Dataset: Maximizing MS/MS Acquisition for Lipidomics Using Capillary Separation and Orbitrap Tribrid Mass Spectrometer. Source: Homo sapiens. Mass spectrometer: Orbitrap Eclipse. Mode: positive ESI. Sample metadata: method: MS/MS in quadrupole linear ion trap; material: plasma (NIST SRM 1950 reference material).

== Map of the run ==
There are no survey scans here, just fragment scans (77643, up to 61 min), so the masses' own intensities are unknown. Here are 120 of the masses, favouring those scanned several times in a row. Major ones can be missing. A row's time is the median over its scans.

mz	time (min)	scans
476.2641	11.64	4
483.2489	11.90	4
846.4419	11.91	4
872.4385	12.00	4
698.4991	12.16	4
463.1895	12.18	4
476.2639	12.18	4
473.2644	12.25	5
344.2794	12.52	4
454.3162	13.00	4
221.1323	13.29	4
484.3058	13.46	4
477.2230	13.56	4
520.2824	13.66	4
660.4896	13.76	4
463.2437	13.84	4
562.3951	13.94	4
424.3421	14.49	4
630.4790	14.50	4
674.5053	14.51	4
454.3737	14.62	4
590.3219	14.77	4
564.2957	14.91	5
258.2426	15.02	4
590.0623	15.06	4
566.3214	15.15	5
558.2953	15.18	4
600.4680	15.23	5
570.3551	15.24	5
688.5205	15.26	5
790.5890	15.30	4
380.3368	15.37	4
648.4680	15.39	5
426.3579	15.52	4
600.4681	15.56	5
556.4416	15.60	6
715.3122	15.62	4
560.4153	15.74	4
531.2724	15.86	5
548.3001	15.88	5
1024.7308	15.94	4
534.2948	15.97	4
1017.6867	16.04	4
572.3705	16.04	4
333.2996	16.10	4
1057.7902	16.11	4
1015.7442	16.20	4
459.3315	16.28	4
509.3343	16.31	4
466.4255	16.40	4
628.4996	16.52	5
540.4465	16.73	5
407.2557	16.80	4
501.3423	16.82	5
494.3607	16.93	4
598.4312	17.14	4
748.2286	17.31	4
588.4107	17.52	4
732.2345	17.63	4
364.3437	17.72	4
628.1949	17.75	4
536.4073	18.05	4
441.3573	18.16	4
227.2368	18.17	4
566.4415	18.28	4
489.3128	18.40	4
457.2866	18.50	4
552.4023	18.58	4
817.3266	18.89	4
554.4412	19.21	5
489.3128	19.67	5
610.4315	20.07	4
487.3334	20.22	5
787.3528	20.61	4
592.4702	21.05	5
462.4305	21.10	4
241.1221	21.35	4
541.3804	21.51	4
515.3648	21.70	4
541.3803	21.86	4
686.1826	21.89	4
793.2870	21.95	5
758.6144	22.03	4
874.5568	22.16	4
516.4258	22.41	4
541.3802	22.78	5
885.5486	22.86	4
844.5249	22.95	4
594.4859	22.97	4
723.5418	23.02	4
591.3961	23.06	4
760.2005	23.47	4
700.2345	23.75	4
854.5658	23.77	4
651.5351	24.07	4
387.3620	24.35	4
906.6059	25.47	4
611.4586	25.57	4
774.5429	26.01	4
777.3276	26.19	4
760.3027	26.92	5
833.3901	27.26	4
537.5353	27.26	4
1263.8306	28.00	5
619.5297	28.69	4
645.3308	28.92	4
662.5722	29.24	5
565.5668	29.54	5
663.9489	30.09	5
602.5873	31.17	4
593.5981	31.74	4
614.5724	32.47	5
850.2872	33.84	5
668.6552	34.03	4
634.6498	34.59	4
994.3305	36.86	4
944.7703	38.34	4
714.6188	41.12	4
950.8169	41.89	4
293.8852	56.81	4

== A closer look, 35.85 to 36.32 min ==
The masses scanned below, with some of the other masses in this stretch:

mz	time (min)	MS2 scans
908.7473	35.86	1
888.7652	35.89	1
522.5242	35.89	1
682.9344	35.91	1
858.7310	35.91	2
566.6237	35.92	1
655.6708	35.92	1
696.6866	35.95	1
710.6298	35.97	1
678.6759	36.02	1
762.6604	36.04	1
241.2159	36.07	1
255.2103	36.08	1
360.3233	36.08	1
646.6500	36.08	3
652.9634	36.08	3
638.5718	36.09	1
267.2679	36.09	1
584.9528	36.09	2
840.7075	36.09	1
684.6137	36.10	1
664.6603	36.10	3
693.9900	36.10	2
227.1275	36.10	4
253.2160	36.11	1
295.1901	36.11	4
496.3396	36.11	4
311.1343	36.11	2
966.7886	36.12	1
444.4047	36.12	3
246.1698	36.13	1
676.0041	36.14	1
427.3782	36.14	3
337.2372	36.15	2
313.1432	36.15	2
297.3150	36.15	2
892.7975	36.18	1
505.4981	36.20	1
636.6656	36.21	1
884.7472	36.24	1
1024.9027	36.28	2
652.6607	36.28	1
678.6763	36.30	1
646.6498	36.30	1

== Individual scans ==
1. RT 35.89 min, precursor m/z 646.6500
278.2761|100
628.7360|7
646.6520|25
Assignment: Tentative composition C43H84NO2+. This scan alone may not settle the call. Some main peaks are unassigned, so the spectrum may be mixed.

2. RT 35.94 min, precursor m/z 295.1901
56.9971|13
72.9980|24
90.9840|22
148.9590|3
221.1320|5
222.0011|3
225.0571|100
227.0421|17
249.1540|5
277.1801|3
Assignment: Tentative composition C17H27O4+. Another ion of the same compound would help confirm this. Some main peaks are unassigned, so the spectrum may be mixed.

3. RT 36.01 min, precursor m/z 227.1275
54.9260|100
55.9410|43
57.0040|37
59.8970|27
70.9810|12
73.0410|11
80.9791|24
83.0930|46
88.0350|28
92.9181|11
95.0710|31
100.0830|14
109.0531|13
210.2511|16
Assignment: Ion formula C12H19O4+; adduct and structure open. This scan alone may not settle the call. Some main peaks are unassigned, so the spectrum may be mixed.

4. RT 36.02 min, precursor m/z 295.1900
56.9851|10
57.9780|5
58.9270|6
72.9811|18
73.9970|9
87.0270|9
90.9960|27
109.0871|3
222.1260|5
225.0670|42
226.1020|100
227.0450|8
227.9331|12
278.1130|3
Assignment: Tentative composition C17H27O4+. Another ion of the same compound would help confirm this. Some main peaks are unassigned, so the spectrum may be mixed.

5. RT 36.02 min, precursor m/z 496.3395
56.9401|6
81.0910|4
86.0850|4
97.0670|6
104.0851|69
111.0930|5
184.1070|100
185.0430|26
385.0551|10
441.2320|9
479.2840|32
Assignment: Ion formula C24H51NO7P+; adduct and structure open. This scan alone may not settle the call. Some main peaks are unassigned, so the spectrum may be mixed.

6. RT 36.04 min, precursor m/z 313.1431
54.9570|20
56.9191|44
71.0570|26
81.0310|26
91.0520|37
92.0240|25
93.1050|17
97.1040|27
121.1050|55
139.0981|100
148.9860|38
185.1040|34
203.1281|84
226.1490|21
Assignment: Tentative composition C19H21O4+. The call may need more than this one scan. Some main peaks are unassigned, so the spectrum may be mixed.

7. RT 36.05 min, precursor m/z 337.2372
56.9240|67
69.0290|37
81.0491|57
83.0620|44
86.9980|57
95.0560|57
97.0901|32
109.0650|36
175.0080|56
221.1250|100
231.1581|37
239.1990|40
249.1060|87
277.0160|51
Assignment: Tentative composition C20H33O4+. Some main peaks are unassigned, so the spectrum may be mixed.

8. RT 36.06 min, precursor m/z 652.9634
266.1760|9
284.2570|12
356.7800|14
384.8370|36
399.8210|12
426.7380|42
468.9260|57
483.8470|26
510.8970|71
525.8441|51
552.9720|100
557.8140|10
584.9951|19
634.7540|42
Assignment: Likely inorganic or metal-containing ion.

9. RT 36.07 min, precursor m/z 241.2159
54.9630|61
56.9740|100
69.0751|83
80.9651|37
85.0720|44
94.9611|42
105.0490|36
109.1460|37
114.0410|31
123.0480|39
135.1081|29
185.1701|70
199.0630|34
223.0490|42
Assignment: No annotation.

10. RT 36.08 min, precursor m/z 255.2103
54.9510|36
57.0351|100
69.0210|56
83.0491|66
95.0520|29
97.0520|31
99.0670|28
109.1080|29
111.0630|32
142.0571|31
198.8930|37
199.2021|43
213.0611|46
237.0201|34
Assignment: Unassigned.

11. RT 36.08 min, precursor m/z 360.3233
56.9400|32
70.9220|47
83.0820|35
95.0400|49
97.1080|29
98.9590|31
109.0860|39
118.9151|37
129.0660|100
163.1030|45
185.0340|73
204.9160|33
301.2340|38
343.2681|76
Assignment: No confident match or formula.

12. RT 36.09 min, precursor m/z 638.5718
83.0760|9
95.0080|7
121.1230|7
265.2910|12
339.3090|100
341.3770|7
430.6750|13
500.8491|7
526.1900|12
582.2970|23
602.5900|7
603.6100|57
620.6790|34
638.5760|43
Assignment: Tentative composition C39H76NO5+. This scan alone may not settle the call. Some main peaks are unassigned, so the spectrum may be mixed.

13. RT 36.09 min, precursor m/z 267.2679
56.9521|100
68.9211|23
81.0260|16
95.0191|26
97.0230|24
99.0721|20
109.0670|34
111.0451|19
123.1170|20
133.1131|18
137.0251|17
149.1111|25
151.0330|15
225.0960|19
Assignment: No confident match or formula.

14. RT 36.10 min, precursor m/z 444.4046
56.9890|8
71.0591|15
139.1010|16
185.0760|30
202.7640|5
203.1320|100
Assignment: Ion formula C26H54NO4+; adduct and structure open. This scan alone may not settle the call.

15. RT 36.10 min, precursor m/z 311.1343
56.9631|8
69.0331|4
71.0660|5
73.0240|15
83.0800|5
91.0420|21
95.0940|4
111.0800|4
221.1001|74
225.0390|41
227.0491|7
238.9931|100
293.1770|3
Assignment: Likely siloxane background ion. This scan alone may not settle the call.

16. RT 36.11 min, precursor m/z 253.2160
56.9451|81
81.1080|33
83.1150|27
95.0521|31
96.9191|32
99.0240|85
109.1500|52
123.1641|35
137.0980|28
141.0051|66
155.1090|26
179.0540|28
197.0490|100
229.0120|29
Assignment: No confident match or formula.

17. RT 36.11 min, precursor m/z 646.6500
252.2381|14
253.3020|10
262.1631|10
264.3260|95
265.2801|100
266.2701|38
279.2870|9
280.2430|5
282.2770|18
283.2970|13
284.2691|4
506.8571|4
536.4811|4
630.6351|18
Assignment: Tentative composition C43H84NO2+. Some main peaks are unassigned, so the spectrum may be mixed.

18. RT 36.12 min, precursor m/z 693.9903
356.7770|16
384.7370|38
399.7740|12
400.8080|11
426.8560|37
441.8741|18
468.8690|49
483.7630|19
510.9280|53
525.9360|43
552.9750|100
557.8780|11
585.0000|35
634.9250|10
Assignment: Likely inorganic or metal-containing ion.

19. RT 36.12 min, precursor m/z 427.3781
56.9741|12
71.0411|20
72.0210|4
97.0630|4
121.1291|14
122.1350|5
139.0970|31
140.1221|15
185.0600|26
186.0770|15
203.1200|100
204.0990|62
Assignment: Ion formula C26H51O4+; adduct and structure open. This scan alone may not settle the call. Some main peaks are unassigned, so the spectrum may be mixed.

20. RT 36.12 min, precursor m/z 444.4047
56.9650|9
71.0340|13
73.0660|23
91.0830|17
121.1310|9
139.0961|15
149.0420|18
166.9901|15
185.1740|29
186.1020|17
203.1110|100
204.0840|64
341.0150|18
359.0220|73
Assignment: Tentative composition C26H54NO4+. This scan alone may not settle the call. Some main peaks are unassigned, so the spectrum may be mixed.

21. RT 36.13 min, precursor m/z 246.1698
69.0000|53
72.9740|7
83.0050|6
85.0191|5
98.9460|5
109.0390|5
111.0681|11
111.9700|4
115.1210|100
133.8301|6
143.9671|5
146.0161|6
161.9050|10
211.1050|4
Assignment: Tentative composition C12H24NO4+. This scan alone may not settle the call. Some main peaks are unassigned, so the spectrum may be mixed.

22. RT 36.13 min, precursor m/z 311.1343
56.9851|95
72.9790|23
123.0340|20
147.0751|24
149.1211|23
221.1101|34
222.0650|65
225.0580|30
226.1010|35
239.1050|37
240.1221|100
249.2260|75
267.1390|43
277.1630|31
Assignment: Likely siloxane background ion. This scan alone may not settle the call.

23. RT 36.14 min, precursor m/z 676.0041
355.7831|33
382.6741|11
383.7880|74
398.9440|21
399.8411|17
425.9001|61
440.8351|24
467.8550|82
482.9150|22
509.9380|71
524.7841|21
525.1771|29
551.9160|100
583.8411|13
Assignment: Likely inorganic or metal-containing ion.

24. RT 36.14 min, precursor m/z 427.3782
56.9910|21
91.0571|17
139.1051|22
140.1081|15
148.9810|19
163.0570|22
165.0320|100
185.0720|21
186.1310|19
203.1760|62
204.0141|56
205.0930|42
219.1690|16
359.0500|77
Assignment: Ion formula C26H51O4+; adduct and structure open. This scan alone may not settle the call. Some main peaks are unassigned, so the spectrum may be mixed.

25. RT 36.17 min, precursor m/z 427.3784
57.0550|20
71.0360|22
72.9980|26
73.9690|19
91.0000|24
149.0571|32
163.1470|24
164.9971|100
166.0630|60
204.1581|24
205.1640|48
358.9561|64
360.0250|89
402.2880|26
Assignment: Tentative composition C26H51O4+. Some main peaks are unassigned, so the spectrum may be mixed.

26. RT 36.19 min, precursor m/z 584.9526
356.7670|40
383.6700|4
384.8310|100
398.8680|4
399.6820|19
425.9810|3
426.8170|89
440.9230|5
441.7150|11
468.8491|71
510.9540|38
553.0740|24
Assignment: Likely inorganic or metal-containing ion.

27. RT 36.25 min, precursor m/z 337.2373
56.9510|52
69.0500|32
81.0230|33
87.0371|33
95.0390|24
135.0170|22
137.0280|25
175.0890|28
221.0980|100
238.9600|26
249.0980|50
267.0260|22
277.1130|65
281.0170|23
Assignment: Tentative composition C20H33O4+. Some main peaks are unassigned, so the spectrum may be mixed.

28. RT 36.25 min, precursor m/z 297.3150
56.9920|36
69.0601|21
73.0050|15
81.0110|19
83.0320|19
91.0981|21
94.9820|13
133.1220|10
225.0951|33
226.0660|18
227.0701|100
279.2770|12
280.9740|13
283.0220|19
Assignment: Unknown.

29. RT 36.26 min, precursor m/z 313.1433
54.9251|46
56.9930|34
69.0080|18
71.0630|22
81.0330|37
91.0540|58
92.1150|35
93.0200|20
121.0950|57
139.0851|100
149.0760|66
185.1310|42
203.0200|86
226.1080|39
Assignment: Not annotated.

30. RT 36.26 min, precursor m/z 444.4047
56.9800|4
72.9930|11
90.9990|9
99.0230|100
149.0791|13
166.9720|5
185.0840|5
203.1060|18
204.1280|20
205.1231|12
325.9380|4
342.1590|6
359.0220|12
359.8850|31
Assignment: Tentative composition C26H54NO4+.

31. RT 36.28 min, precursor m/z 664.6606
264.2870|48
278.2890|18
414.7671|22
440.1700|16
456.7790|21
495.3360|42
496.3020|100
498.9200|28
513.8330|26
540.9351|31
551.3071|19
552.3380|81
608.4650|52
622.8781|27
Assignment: Ion formula C43H86NO3+; adduct and structure open. This scan alone may not settle the call. Some main peaks are unassigned, so the spectrum may be mixed.

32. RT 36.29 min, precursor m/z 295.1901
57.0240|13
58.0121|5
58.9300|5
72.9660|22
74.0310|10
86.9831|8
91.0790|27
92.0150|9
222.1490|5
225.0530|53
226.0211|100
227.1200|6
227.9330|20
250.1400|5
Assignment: Likely siloxane background ion. This scan alone may not settle the call.

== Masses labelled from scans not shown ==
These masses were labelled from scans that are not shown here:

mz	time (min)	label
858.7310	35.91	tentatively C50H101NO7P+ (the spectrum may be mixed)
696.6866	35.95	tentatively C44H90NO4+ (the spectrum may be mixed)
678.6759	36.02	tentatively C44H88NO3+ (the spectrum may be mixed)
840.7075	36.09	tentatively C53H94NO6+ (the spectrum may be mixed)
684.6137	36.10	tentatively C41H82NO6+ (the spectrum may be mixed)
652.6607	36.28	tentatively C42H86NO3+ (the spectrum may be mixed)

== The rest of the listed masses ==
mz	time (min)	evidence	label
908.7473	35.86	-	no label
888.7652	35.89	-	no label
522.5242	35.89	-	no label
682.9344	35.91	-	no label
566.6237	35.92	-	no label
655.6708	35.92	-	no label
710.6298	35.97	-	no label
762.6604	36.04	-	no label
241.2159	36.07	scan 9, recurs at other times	no label (perhaps background, or a peak's tail)
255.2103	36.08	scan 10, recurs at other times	no label (perhaps background, or a peak's tail)
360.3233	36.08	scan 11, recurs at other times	no label (perhaps background, or a peak's tail)
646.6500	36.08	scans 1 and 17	tentatively C43H84NO2+ (the spectrum may be mixed)
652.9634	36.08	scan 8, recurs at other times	probably an inorganic or metal-containing ion (perhaps background, or a peak's tail)
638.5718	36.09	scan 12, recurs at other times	tentatively C39H76NO5+ (the spectrum may be mixed) (perhaps background, or a peak's tail)
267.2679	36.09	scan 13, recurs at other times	no label (perhaps background, or a peak's tail)
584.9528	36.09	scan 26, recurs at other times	probably an inorganic or metal-containing ion (perhaps background, or a peak's tail)
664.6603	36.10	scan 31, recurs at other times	probably C43H86NO3+ (the spectrum may be mixed) (perhaps background, or a peak's tail)
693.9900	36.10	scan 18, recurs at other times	probably an inorganic or metal-containing ion (perhaps background, or a peak's tail)
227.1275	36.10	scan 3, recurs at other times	probably C12H19O4+ (the spectrum may be mixed) (perhaps background, or a peak's tail)
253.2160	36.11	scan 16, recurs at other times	no label (perhaps background, or a peak's tail)
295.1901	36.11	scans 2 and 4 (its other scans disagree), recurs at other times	tentatively C17H27O4+ (the spectrum may be mixed) (perhaps background, or a peak's tail)
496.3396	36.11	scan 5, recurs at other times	probably C24H51NO7P+ (the spectrum may be mixed) (perhaps background, or a peak's tail)
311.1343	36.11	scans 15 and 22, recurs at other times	probably a siloxane background ion (perhaps background, or a peak's tail)
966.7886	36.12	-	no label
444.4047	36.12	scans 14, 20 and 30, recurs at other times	probably C26H54NO4+ (perhaps background, or a peak's tail)
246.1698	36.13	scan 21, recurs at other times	tentatively C12H24NO4+ (the spectrum may be mixed) (perhaps background, or a peak's tail)
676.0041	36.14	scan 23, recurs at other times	probably an inorganic or metal-containing ion (perhaps background, or a peak's tail)
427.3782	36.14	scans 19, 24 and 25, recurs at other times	probably C26H51O4+ (the spectrum may be mixed) (perhaps background, or a peak's tail)
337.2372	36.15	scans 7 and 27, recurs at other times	tentatively C20H33O4+ (the spectrum may be mixed) (perhaps background, or a peak's tail)
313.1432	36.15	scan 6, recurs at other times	tentatively C19H21O4+ (the spectrum may be mixed) (perhaps background, or a peak's tail)
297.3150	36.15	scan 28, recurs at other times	no label (perhaps background, or a peak's tail)
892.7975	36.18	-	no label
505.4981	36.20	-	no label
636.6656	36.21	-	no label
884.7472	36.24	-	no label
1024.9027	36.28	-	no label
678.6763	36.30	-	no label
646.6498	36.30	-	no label